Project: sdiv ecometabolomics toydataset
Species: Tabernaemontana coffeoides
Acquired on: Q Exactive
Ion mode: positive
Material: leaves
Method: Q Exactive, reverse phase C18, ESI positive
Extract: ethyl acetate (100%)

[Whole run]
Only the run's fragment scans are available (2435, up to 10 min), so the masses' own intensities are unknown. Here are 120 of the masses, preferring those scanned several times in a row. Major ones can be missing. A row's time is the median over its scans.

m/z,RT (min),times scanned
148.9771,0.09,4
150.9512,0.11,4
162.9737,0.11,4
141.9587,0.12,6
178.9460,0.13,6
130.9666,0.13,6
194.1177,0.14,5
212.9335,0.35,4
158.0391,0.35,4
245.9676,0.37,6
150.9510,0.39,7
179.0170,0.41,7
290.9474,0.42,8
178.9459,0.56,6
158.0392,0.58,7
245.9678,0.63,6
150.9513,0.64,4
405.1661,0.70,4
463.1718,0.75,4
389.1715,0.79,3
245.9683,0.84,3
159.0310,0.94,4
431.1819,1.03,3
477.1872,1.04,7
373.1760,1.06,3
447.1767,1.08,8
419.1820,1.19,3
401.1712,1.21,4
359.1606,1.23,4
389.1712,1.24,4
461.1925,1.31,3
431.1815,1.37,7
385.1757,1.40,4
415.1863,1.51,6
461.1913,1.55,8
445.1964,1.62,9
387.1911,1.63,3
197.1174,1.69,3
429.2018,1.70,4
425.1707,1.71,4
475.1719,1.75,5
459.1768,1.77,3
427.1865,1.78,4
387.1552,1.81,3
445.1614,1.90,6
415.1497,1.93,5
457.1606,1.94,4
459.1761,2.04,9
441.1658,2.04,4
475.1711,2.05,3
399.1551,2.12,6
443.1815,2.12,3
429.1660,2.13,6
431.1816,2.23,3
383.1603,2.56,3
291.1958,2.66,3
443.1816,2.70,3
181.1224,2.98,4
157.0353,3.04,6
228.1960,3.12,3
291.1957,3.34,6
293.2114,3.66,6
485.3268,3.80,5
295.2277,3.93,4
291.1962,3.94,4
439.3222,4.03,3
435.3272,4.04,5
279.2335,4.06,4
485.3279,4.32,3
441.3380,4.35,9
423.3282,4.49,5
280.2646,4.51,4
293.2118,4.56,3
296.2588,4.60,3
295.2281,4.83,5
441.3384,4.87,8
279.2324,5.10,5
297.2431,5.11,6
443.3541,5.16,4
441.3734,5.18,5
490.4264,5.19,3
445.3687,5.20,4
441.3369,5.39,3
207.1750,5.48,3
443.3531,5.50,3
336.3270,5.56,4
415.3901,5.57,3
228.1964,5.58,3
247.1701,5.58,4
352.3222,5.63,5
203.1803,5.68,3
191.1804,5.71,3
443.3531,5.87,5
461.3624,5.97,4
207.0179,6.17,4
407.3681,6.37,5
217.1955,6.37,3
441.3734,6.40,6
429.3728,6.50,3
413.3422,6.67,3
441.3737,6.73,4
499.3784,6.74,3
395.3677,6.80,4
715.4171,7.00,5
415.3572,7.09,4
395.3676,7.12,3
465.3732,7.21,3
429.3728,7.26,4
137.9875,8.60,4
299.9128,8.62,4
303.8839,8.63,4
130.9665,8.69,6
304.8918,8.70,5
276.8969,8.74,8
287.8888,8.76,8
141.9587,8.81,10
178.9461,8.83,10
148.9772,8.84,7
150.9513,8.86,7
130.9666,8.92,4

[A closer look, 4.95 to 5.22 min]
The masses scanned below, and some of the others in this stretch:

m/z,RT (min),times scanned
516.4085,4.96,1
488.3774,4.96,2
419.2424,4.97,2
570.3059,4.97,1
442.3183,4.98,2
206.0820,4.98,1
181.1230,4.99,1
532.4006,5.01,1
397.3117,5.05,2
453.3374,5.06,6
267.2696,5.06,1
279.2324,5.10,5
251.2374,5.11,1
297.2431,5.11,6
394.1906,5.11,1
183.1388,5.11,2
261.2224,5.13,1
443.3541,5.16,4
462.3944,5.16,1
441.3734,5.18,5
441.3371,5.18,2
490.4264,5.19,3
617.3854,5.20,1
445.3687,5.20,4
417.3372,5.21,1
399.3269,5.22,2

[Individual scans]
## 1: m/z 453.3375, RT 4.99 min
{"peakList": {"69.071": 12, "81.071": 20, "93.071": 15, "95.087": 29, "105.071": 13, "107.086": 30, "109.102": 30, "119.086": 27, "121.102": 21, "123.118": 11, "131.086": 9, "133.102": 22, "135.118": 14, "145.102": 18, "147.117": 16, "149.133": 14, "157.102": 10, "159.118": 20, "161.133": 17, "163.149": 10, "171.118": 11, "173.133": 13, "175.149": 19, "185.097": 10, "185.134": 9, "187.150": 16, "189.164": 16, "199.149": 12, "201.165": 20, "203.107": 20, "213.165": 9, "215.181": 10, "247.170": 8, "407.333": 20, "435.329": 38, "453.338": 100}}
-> The ion is C30H45O3+. (p = 1.00). Likely class: Prenol lipids.
Fragment ions: m/z 69.071 C5H9+; m/z 81.071 C6H9+; m/z 93.071 C7H9+; m/z 95.087 C7H11+; m/z 105.071 C8H9+; m/z 107.086 C8H11+; m/z 109.102 C8H13+; m/z 119.086 C9H11+; m/z 123.118 C9H15+; m/z 131.086 C10H11+; m/z 133.102 C10H13+; m/z 135.118 C10H15+; m/z 145.102 C11H13+; m/z 147.117 C11H15+; m/z 149.133 C11H17+; m/z 157.102 C12H13+; m/z 159.118 C12H15+; m/z 161.133 C12H17+; m/z 163.149 C12H19+; m/z 171.118 C13H15+; m/z 173.133 C13H17+; m/z 175.149 C13H19+; m/z 185.097 C13H13O+; m/z 185.134 C14H17+; m/z 187.150 C14H19+; m/z 189.164 C14H21+; m/z 199.149 C15H19+; m/z 201.165 C15H21+; m/z 203.107 C13H15O2+; m/z 213.165 C16H21+; m/z 215.181 C16H23+; m/z 247.170 C16H23O2+; m/z 407.333 C29H43O+ (CH2O2 lost); m/z 435.329 C30H43O2+ (H2O lost); m/z 453.338 C30H45O3+ (precursor)

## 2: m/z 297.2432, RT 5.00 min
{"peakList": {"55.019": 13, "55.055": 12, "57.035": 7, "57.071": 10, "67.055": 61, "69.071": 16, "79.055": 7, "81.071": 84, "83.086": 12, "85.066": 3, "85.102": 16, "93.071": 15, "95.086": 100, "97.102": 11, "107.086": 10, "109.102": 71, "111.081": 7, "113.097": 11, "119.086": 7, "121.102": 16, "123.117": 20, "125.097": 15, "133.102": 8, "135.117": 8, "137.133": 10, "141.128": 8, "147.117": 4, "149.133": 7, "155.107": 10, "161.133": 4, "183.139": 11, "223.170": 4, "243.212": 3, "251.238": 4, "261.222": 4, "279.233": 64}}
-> The ion is C18H33O3+. (p = 1.00).
Fragment ions: m/z 55.019 C3H3O+; m/z 55.055 C4H7+; m/z 57.035 C3H5O+; m/z 57.071 C4H9+; m/z 67.055 C5H7+; m/z 69.071 C5H9+; m/z 79.055 C6H7+; m/z 81.071 C6H9+; m/z 83.086 C6H11+; m/z 85.102 C6H13+; m/z 93.071 C7H9+; m/z 95.086 C7H11+; m/z 97.102 C7H13+; m/z 107.086 C8H11+ (C10H22O3 lost); m/z 109.102 C8H13+ (C10H20O3 lost); m/z 111.081 C7H11O+ (C11H22O2 lost); m/z 113.097 C7H13O+ (C11H20O2 lost); m/z 119.086 C9H11+; m/z 123.117 C9H15+ (C9H18O3 lost); m/z 125.097 C8H13O+ (C10H20O2 lost); m/z 133.102 C10H13+; m/z 135.117 C10H15+ (C8H18O3 lost); m/z 137.133 C10H17+ (C8H16O3 lost); m/z 141.128 C9H17O+ (C9H16O2 lost); m/z 149.133 C11H17+ (C7H16O3 lost); m/z 155.107 C9H15O2+ (C9H18O lost); m/z 183.139 C11H19O2+ (C7H14O lost); m/z 223.170 C14H23O2+ (C4H10O lost); m/z 279.233 C18H31O2+ (H2O lost)

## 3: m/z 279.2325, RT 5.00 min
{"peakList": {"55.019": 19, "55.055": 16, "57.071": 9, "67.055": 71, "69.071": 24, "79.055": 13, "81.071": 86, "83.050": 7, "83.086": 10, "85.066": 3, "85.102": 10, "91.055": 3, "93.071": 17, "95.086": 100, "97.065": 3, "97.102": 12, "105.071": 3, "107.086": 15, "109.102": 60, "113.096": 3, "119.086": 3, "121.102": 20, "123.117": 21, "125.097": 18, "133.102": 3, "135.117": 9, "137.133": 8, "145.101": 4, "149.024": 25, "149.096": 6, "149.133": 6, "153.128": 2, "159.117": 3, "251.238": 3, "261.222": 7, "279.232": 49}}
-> The ion is C18H31O2+. (p = 1.00).
Fragment ions: m/z 55.019 C3H3O+; m/z 55.055 C4H7+; m/z 57.071 C4H9+; m/z 67.055 C5H7+; m/z 69.071 C5H9+; m/z 79.055 C6H7+; m/z 81.071 C6H9+ (C12H22O2 lost); m/z 83.050 C5H7O+ (C13H24O lost); m/z 83.086 C6H11+ (C12H20O2 lost); m/z 85.102 C6H13+ (C12H18O2 lost); m/z 93.071 C7H9+ (C11H22O2 lost); m/z 95.086 C7H11+ (C11H20O2 lost); m/z 97.102 C7H13+ (C11H18O2 lost); m/z 107.086 C8H11+ (C10H20O2 lost); m/z 109.102 C8H13+ (C10H18O2 lost); m/z 123.117 C9H15+ (C9H16O2 lost); m/z 125.097 C8H13O+ (C10H18O lost); m/z 135.117 C10H15+ (C8H16O2 lost); m/z 137.133 C10H17+ (C8H14O2 lost); m/z 149.096 C10H13O+ (C8H18O lost); m/z 149.133 C11H17+ (C7H14O2 lost); m/z 261.222 C18H29O+ (H2O lost); m/z 279.232 C18H31O2+ (precursor)

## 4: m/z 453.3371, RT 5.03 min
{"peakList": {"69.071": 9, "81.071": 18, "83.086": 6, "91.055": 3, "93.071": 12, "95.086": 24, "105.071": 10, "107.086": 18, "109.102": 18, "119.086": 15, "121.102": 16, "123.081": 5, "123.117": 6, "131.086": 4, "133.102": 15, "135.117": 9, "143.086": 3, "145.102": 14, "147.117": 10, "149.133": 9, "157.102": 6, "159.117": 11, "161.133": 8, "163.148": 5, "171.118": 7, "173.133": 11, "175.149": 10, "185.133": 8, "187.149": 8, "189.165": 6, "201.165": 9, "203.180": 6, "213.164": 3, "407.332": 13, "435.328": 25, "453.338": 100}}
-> The ion is C30H45O3+. (p = 1.00).
Fragment ions: m/z 69.071 C5H9+; m/z 81.071 C6H9+; m/z 83.086 C6H11+; m/z 91.055 C7H7+; m/z 93.071 C7H9+; m/z 95.086 C7H11+; m/z 105.071 C8H9+; m/z 107.086 C8H11+; m/z 109.102 C8H13+; m/z 119.086 C9H11+; m/z 123.081 C8H11O+; m/z 123.117 C9H15+; m/z 131.086 C10H11+; m/z 133.102 C10H13+; m/z 135.117 C10H15+; m/z 143.086 C11H11+; m/z 145.102 C11H13+; m/z 147.117 C11H15+; m/z 149.133 C11H17+; m/z 157.102 C12H13+; m/z 159.117 C12H15+; m/z 161.133 C12H17+; m/z 163.148 C12H19+; m/z 171.118 C13H15+; m/z 173.133 C13H17+; m/z 175.149 C13H19+; m/z 185.133 C14H17+; m/z 187.149 C14H19+; m/z 189.165 C14H21+; m/z 201.165 C15H21+; m/z 203.180 C15H23+; m/z 213.164 C16H21+; m/z 407.332 C29H43O+ (CH2O2 lost); m/z 435.328 C30H43O2+ (H2O lost); m/z 453.338 C30H45O3+ (precursor)

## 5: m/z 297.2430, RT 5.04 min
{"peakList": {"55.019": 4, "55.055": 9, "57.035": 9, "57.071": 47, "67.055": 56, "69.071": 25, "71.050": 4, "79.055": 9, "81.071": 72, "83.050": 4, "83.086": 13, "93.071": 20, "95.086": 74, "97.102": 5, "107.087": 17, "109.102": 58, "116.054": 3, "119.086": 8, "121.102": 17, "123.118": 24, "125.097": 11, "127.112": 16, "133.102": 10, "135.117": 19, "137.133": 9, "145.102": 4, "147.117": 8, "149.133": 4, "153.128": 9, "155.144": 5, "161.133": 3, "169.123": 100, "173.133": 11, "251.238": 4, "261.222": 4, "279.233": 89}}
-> The ion is C18H33O3+. (p = 1.00).
Fragment ions: m/z 55.019 C3H3O+; m/z 55.055 C4H7+; m/z 57.035 C3H5O+; m/z 57.071 C4H9+; m/z 67.055 C5H7+; m/z 69.071 C5H9+; m/z 79.055 C6H7+; m/z 81.071 C6H9+; m/z 83.050 C5H7O+; m/z 83.086 C6H11+; m/z 93.071 C7H9+; m/z 95.086 C7H11+; m/z 97.102 C7H13+; m/z 107.087 C8H11+ (C10H22O3 lost); m/z 109.102 C8H13+ (C10H20O3 lost); m/z 119.086 C9H11+; m/z 123.118 C9H15+ (C9H18O3 lost); m/z 125.097 C8H13O+ (C10H20O2 lost); m/z 127.112 C8H15O+ (C10H18O2 lost); m/z 133.102 C10H13+; m/z 135.117 C10H15+ (C8H18O3 lost); m/z 137.133 C10H17+ (C8H16O3 lost); m/z 145.102 C11H13+; m/z 147.117 C11H15+; m/z 153.128 C10H17O+ (C8H16O2 lost); m/z 155.144 C10H19O+ (C8H14O2 lost); m/z 169.123 C10H17O2+ (C8H16O lost); m/z 279.233 C18H31O2+ (H2O lost)

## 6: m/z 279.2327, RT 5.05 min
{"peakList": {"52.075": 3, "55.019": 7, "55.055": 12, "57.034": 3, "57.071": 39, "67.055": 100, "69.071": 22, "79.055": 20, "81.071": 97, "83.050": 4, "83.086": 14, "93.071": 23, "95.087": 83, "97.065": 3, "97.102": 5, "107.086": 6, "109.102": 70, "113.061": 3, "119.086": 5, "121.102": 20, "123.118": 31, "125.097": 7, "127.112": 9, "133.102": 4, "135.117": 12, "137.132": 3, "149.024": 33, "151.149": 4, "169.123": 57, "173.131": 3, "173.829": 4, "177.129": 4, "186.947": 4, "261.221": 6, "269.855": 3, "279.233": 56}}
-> The ion is C18H31O2+. (p = 1.00).
Fragment ions: m/z 55.019 C3H3O+; m/z 55.055 C4H7+; m/z 57.071 C4H9+; m/z 67.055 C5H7+; m/z 69.071 C5H9+; m/z 79.055 C6H7+; m/z 81.071 C6H9+ (C12H22O2 lost); m/z 83.086 C6H11+ (C12H20O2 lost); m/z 93.071 C7H9+ (C11H22O2 lost); m/z 95.087 C7H11+ (C11H20O2 lost); m/z 97.102 C7H13+ (C11H18O2 lost); m/z 107.086 C8H11+ (C10H20O2 lost); m/z 109.102 C8H13+ (C10H18O2 lost); m/z 119.086 C9H11+ (C9H20O2 lost); m/z 123.118 C9H15+ (C9H16O2 lost); m/z 125.097 C8H13O+ (C10H18O lost); m/z 127.112 C8H15O+ (C10H16O lost); m/z 133.102 C10H13+ (C8H18O2 lost); m/z 135.117 C10H15+ (C8H16O2 lost); m/z 169.123 C10H17O2+ (C8H14 lost); m/z 261.221 C18H29O+ (H2O lost); m/z 279.233 C18H31O2+ (precursor)

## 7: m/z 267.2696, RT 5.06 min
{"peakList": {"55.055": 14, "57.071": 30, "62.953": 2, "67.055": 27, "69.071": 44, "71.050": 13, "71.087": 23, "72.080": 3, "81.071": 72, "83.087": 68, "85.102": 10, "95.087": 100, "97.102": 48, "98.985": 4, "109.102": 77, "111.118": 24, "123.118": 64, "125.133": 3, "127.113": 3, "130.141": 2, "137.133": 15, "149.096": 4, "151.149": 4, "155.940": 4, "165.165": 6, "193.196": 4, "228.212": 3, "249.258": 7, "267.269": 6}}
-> A weak lead: FOH 18:2, C18H34O, [M+H]+. (p = 0.53).
Fragment ions: m/z 55.055 C4H7+; m/z 57.071 C4H9+; m/z 67.055 C5H7+; m/z 69.071 C5H9+ (C13H26O lost); m/z 71.050 C4H7O+ (C14H28 lost); m/z 71.087 C5H11+ (C13H24O lost); m/z 81.071 C6H9+ (C12H26O lost); m/z 83.087 C6H11+ (C12H24O lost); m/z 85.102 C6H13+ (C12H22O lost); m/z 95.087 C7H11+ (C11H24O lost); m/z 97.102 C7H13+ (C11H22O lost); m/z 109.102 C8H13+ (C10H22O lost); m/z 111.118 C8H15+ (C10H20O lost); m/z 123.118 C9H15+ (C9H20O lost); m/z 137.133 C10H17+ (C8H18O lost); m/z 151.149 C11H19+ (C7H16O lost); m/z 165.165 C12H21+ (C6H14O lost); m/z 193.196 C14H25+ (C4H10O lost); m/z 249.258 C18H33+ (H2O lost); m/z 267.269 C18H35O+ (precursor)

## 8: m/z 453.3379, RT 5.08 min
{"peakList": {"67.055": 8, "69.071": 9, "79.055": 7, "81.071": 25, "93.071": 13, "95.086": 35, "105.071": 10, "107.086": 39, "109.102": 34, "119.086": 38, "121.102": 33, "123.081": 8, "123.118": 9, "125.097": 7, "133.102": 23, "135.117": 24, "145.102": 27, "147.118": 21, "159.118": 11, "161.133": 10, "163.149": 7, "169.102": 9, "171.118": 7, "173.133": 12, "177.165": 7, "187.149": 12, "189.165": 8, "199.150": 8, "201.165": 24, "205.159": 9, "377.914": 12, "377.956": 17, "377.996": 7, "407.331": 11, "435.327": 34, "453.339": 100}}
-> The ion is C30H45O3+. (p = 1.00). Likely class: Prenol lipids.
Fragment ions: m/z 67.055 C5H7+; m/z 69.071 C5H9+; m/z 79.055 C6H7+; m/z 81.071 C6H9+; m/z 93.071 C7H9+; m/z 95.086 C7H11+; m/z 105.071 C8H9+; m/z 107.086 C8H11+; m/z 109.102 C8H13+; m/z 119.086 C9H11+; m/z 123.081 C8H11O+; m/z 123.118 C9H15+; m/z 125.097 C8H13O+; m/z 133.102 C10H13+; m/z 135.117 C10H15+; m/z 145.102 C11H13+; m/z 147.118 C11H15+; m/z 159.118 C12H15+; m/z 161.133 C12H17+; m/z 163.149 C12H19+; m/z 169.102 C13H13+; m/z 171.118 C13H15+; m/z 173.133 C13H17+; m/z 177.165 C13H21+; m/z 187.149 C14H19+; m/z 189.165 C14H21+; m/z 199.150 C15H19+; m/z 201.165 C15H21+; m/z 205.159 C14H21O+; m/z 407.331 C29H43O+ (CH2O2 lost); m/z 435.327 C30H43O2+ (H2O lost); m/z 453.339 C30H45O3+ (precursor)

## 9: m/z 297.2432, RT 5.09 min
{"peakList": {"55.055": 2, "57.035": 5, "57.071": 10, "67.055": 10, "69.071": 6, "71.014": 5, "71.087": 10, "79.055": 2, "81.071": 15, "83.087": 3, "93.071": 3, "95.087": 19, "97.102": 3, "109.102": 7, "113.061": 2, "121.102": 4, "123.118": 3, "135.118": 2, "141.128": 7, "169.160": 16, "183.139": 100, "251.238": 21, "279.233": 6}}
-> The ion is C18H33O3+. (p = 0.99).
Fragment ions: m/z 57.035 C3H5O+; m/z 57.071 C4H9+; m/z 67.055 C5H7+; m/z 69.071 C5H9+; m/z 71.014 C3H3O2+; m/z 71.087 C5H11+; m/z 81.071 C6H9+; m/z 95.087 C7H11+; m/z 109.102 C8H13+ (C10H20O3 lost); m/z 141.128 C9H17O+ (C9H16O2 lost); m/z 169.160 C11H21O+ (C7H12O2 lost); m/z 183.139 C11H19O2+ (C7H14O lost); m/z 251.238 C17H31O+ (CH2O2 lost); m/z 279.233 C18H31O2+ (H2O lost)

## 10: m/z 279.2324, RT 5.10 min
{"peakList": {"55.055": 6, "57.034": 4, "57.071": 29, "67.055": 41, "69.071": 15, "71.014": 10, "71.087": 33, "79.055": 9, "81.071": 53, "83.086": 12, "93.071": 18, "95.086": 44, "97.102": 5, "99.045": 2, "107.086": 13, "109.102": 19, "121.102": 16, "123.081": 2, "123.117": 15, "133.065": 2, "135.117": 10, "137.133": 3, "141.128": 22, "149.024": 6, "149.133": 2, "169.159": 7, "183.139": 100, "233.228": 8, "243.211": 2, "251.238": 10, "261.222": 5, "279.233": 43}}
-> The ion is C18H31O2+. (p = 1.00).
Fragment ions: m/z 55.055 C4H7+; m/z 57.034 C3H5O+; m/z 57.071 C4H9+; m/z 67.055 C5H7+; m/z 69.071 C5H9+; m/z 71.014 C3H3O2+; m/z 71.087 C5H11+; m/z 79.055 C6H7+; m/z 81.071 C6H9+ (C12H22O2 lost); m/z 83.086 C6H11+ (C12H20O2 lost); m/z 93.071 C7H9+ (C11H22O2 lost); m/z 95.086 C7H11+ (C11H20O2 lost); m/z 97.102 C7H13+ (C11H18O2 lost); m/z 107.086 C8H11+ (C10H20O2 lost); m/z 109.102 C8H13+ (C10H18O2 lost); m/z 123.117 C9H15+ (C9H16O2 lost); m/z 135.117 C10H15+ (C8H16O2 lost); m/z 141.128 C9H17O+ (C9H14O lost); m/z 169.159 C11H21O+ (C7H10O lost); m/z 183.139 C11H19O2+ (C7H12 lost); m/z 233.228 C17H29+ (CH2O2 lost); m/z 251.238 C17H31O+ (CO lost); m/z 261.222 C18H29O+ (H2O lost); m/z 279.233 C18H31O2+ (precursor)

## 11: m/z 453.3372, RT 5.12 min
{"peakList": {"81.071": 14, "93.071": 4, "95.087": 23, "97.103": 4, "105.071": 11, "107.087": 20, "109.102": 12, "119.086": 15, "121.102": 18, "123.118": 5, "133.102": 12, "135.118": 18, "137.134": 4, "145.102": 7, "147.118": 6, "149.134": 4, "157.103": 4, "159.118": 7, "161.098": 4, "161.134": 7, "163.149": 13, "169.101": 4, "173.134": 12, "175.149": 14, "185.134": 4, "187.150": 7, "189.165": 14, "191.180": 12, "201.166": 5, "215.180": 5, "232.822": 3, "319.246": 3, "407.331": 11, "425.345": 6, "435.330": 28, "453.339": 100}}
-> The ion is C30H45O3+. (p = 1.00).
Fragment ions: m/z 81.071 C6H9+; m/z 93.071 C7H9+; m/z 95.087 C7H11+; m/z 97.103 C7H13+; m/z 105.071 C8H9+; m/z 107.087 C8H11+; m/z 109.102 C8H13+; m/z 119.086 C9H11+; m/z 123.118 C9H15+; m/z 133.102 C10H13+; m/z 135.118 C10H15+; m/z 137.134 C10H17+; m/z 145.102 C11H13+; m/z 147.118 C11H15+; m/z 149.134 C11H17+; m/z 157.103 C12H13+; m/z 159.118 C12H15+; m/z 161.098 C11H13O+; m/z 161.134 C12H17+; m/z 163.149 C12H19+; m/z 169.101 C13H13+; m/z 173.134 C13H17+; m/z 175.149 C13H19+; m/z 185.134 C14H17+; m/z 187.150 C14H19+; m/z 189.165 C14H21+; m/z 191.180 C14H23+; m/z 201.166 C15H21+; m/z 215.180 C16H23+; m/z 407.331 C29H43O+ (CH2O2 lost); m/z 425.345 C29H45O2+ (CO lost); m/z 435.330 C30H43O2+ (H2O lost); m/z 453.339 C30H45O3+ (precursor)

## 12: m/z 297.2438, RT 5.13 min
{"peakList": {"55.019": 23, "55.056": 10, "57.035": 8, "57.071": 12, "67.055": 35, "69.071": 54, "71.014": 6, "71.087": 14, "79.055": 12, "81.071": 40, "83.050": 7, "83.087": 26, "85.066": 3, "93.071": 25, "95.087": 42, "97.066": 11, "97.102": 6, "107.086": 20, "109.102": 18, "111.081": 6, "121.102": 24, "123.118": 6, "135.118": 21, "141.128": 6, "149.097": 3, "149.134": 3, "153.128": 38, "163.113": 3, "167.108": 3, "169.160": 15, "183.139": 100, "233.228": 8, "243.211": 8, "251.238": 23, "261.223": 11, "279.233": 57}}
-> Best ion formula, uncertain: C18H33O3+. (p = 0.76).
Fragment ions: m/z 55.019 C3H3O+; m/z 55.056 C4H7+; m/z 57.035 C3H5O+; m/z 57.071 C4H9+; m/z 67.055 C5H7+; m/z 69.071 C5H9+; m/z 71.014 C3H3O2+; m/z 71.087 C5H11+; m/z 79.055 C6H7+; m/z 81.071 C6H9+; m/z 83.050 C5H7O+; m/z 83.087 C6H11+; m/z 93.071 C7H9+; m/z 95.087 C7H11+; m/z 97.066 C6H9O+; m/z 97.102 C7H13+; m/z 107.086 C8H11+ (C10H22O3 lost); m/z 109.102 C8H13+ (C10H20O3 lost); m/z 111.081 C7H11O+ (C11H22O2 lost); m/z 123.118 C9H15+ (C9H18O3 lost); m/z 135.118 C10H15+ (C8H18O3 lost); m/z 141.128 C9H17O+ (C9H16O2 lost); m/z 153.128 C10H17O+ (C8H16O2 lost); m/z 169.160 C11H21O+ (C7H12O2 lost); m/z 183.139 C11H19O2+ (C7H14O lost); m/z 233.228 C17H29+ (CH2O2 + H2O lost); m/z 243.211 C18H27+ (3 H2O lost); m/z 251.238 C17H31O+ (CH2O2 lost); m/z 261.223 C18H29O+ (2 H2O lost); m/z 279.233 C18H31O2+ (H2O lost)

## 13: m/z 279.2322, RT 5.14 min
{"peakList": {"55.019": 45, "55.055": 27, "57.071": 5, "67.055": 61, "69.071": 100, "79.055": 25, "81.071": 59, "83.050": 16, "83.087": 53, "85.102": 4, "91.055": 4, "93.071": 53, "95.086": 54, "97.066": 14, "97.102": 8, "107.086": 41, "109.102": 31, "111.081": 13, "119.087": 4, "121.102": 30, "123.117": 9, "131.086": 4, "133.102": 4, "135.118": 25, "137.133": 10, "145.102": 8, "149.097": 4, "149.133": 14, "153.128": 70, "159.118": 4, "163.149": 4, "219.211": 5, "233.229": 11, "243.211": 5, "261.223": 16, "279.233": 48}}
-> The ion is C18H31O2+. (p = 1.00). Likely class: Fatty Acyls.
Fragment ions: m/z 55.019 C3H3O+; m/z 55.055 C4H7+; m/z 57.071 C4H9+; m/z 67.055 C5H7+; m/z 69.071 C5H9+; m/z 79.055 C6H7+; m/z 81.071 C6H9+ (C12H22O2 lost); m/z 83.050 C5H7O+ (C13H24O lost); m/z 83.087 C6H11+ (C12H20O2 lost); m/z 91.055 C7H7+ (C11H24O2 lost); m/z 93.071 C7H9+ (C11H22O2 lost); m/z 95.086 C7H11+ (C11H20O2 lost); m/z 97.066 C6H9O+ (C12H22O lost); m/z 97.102 C7H13+ (C11H18O2 lost); m/z 107.086 C8H11+ (C10H20O2 lost); m/z 109.102 C8H13+ (C10H18O2 lost); m/z 111.081 C7H11O+ (C11H20O lost); m/z 119.087 C9H11+ (C9H20O2 lost); m/z 123.117 C9H15+ (C9H16O2 lost); m/z 133.102 C10H13+ (C8H18O2 lost); m/z 135.118 C10H15+ (C8H16O2 lost); m/z 137.133 C10H17+ (C8H14O2 lost); m/z 145.102 C11H13+; m/z 149.097 C10H13O+ (C8H18O lost); m/z 149.133 C11H17+ (C7H14O2 lost); m/z 153.128 C10H17O+ (C8H14O lost); m/z 219.211 C16H27+ (C2H4O2 lost); m/z 233.229 C17H29+ (CH2O2 lost); m/z 243.211 C18H27+ (2 H2O lost); m/z 261.223 C18H29O+ (H2O lost); m/z 279.233 C18H31O2+ (precursor)

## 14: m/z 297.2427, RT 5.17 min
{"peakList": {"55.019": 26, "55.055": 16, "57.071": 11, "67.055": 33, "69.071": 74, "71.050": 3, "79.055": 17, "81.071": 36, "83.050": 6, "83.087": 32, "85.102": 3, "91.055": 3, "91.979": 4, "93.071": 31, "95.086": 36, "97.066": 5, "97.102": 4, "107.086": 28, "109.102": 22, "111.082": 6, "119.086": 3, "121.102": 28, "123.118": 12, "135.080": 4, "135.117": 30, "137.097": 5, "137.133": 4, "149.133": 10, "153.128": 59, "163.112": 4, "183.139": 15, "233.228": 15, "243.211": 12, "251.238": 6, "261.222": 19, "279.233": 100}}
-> The ion is C18H33O3+. (p = 1.00).
Fragment ions: m/z 55.019 C3H3O+; m/z 55.055 C4H7+; m/z 57.071 C4H9+; m/z 67.055 C5H7+; m/z 69.071 C5H9+; m/z 79.055 C6H7+; m/z 81.071 C6H9+; m/z 83.050 C5H7O+; m/z 83.087 C6H11+; m/z 93.071 C7H9+; m/z 95.086 C7H11+; m/z 97.066 C6H9O+; m/z 107.086 C8H11+ (C10H22O3 lost); m/z 109.102 C8H13+ (C10H20O3 lost); m/z 111.082 C7H11O+ (C11H22O2 lost); m/z 123.118 C9H15+ (C9H18O3 lost); m/z 135.117 C10H15+ (C8H18O3 lost); m/z 137.097 C9H13O+ (C9H20O2 lost); m/z 137.133 C10H17+ (C8H16O3 lost); m/z 149.133 C11H17+ (C7H16O3 lost); m/z 153.128 C10H17O+ (C8H16O2 lost); m/z 183.139 C11H19O2+ (C7H14O lost); m/z 233.228 C17H29+ (CH2O2 + H2O lost); m/z 243.211 C18H27+ (3 H2O lost); m/z 251.238 C17H31O+ (CH2O2 lost); m/z 261.222 C18H29O+ (2 H2O lost); m/z 279.233 C18H31O2+ (H2O lost)

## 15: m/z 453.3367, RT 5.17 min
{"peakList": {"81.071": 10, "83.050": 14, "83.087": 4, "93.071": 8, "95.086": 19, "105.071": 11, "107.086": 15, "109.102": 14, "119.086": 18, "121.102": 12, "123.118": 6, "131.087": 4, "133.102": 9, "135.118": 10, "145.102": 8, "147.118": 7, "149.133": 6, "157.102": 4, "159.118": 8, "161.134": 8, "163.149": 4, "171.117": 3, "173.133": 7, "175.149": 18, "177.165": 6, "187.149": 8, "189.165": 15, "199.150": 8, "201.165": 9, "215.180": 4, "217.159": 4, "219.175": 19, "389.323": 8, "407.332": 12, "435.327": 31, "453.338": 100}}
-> The ion is C30H45O3+. (p = 1.00). Likely class: Prenol lipids.
Fragment ions: m/z 81.071 C6H9+; m/z 83.050 C5H7O+; m/z 83.087 C6H11+; m/z 93.071 C7H9+; m/z 95.086 C7H11+; m/z 105.071 C8H9+; m/z 107.086 C8H11+; m/z 109.102 C8H13+; m/z 119.086 C9H11+; m/z 123.118 C9H15+; m/z 131.087 C10H11+; m/z 133.102 C10H13+; m/z 135.118 C10H15+; m/z 145.102 C11H13+; m/z 147.118 C11H15+; m/z 149.133 C11H17+; m/z 157.102 C12H13+; m/z 159.118 C12H15+; m/z 161.134 C12H17+; m/z 163.149 C12H19+; m/z 171.117 C13H15+; m/z 173.133 C13H17+; m/z 175.149 C13H19+; m/z 177.165 C13H21+; m/z 187.149 C14H19+; m/z 189.165 C14H21+; m/z 199.150 C15H19+; m/z 201.165 C15H21+; m/z 215.180 C16H23+; m/z 217.159 C15H21O+; m/z 219.175 C15H23O+; m/z 389.323 C29H41+ (CH2O2 + H2O lost); m/z 407.332 C29H43O+ (CH2O2 lost); m/z 435.327 C30H43O2+ (H2O lost); m/z 453.338 C30H45O3+ (precursor)

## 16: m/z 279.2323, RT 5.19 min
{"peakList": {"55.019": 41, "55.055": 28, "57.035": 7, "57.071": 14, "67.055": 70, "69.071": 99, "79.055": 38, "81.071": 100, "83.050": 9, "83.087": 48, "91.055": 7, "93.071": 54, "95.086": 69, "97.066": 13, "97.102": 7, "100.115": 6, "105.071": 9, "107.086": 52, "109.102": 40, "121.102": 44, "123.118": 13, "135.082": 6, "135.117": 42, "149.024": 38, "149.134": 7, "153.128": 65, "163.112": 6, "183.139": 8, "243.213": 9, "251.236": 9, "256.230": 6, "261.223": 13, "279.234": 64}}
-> The ion is C18H31O2+. (p = 1.00).
Fragment ions: m/z 55.019 C3H3O+; m/z 55.055 C4H7+; m/z 57.035 C3H5O+; m/z 57.071 C4H9+; m/z 67.055 C5H7+; m/z 69.071 C5H9+; m/z 79.055 C6H7+; m/z 81.071 C6H9+ (C12H22O2 lost); m/z 83.050 C5H7O+ (C13H24O lost); m/z 83.087 C6H11+ (C12H20O2 lost); m/z 91.055 C7H7+ (C11H24O2 lost); m/z 93.071 C7H9+ (C11H22O2 lost); m/z 95.086 C7H11+ (C11H20O2 lost); m/z 97.066 C6H9O+ (C12H22O lost); m/z 97.102 C7H13+ (C11H18O2 lost); m/z 105.071 C8H9+ (C10H22O2 lost); m/z 107.086 C8H11+ (C10H20O2 lost); m/z 109.102 C8H13+ (C10H18O2 lost); m/z 123.118 C9H15+ (C9H16O2 lost); m/z 135.082 C9H11O+ (C9H20O lost); m/z 135.117 C10H15+ (C8H16O2 lost); m/z 149.134 C11H17+ (C7H14O2 lost); m/z 153.128 C10H17O+ (C8H14O lost); m/z 163.112 C11H15O+ (C7H16O lost); m/z 183.139 C11H19O2+ (C7H12 lost); m/z 243.213 C18H27+ (2 H2O lost); m/z 251.236 C17H31O+ (CO lost); m/z 261.223 C18H29O+ (H2O lost); m/z 279.234 C18H31O2+ (precursor)

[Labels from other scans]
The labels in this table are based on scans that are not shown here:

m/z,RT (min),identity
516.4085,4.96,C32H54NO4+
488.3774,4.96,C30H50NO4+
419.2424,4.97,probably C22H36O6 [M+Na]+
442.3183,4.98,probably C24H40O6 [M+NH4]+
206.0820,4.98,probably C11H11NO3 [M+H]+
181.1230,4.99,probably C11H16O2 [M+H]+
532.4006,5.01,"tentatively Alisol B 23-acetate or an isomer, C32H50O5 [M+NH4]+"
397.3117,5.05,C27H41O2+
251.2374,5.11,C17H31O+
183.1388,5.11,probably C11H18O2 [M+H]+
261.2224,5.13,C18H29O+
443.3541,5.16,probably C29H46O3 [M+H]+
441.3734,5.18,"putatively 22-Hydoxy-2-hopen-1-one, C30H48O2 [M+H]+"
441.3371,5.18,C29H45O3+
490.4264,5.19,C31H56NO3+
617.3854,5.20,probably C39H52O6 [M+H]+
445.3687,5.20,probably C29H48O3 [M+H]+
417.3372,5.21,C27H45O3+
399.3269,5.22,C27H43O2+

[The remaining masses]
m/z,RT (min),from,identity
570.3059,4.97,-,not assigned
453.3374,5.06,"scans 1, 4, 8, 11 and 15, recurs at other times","C30H45O3+ (perhaps background, or a peak's tail)"
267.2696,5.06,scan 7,"tentatively FOH 18:2, C18H34O [M+H]+"
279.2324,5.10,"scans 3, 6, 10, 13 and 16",C18H31O2+
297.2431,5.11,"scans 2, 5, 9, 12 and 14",C18H33O3+
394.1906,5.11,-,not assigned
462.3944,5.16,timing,probably [M+NH4]+ of the molecule that gives 445.3687 (C29H48O3)

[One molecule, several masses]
- At 5.20 min, 2 masses probably come from one molecule, C29H48O3: 445.3687 [M+H]+ and 462.3944 [M+NH4]+.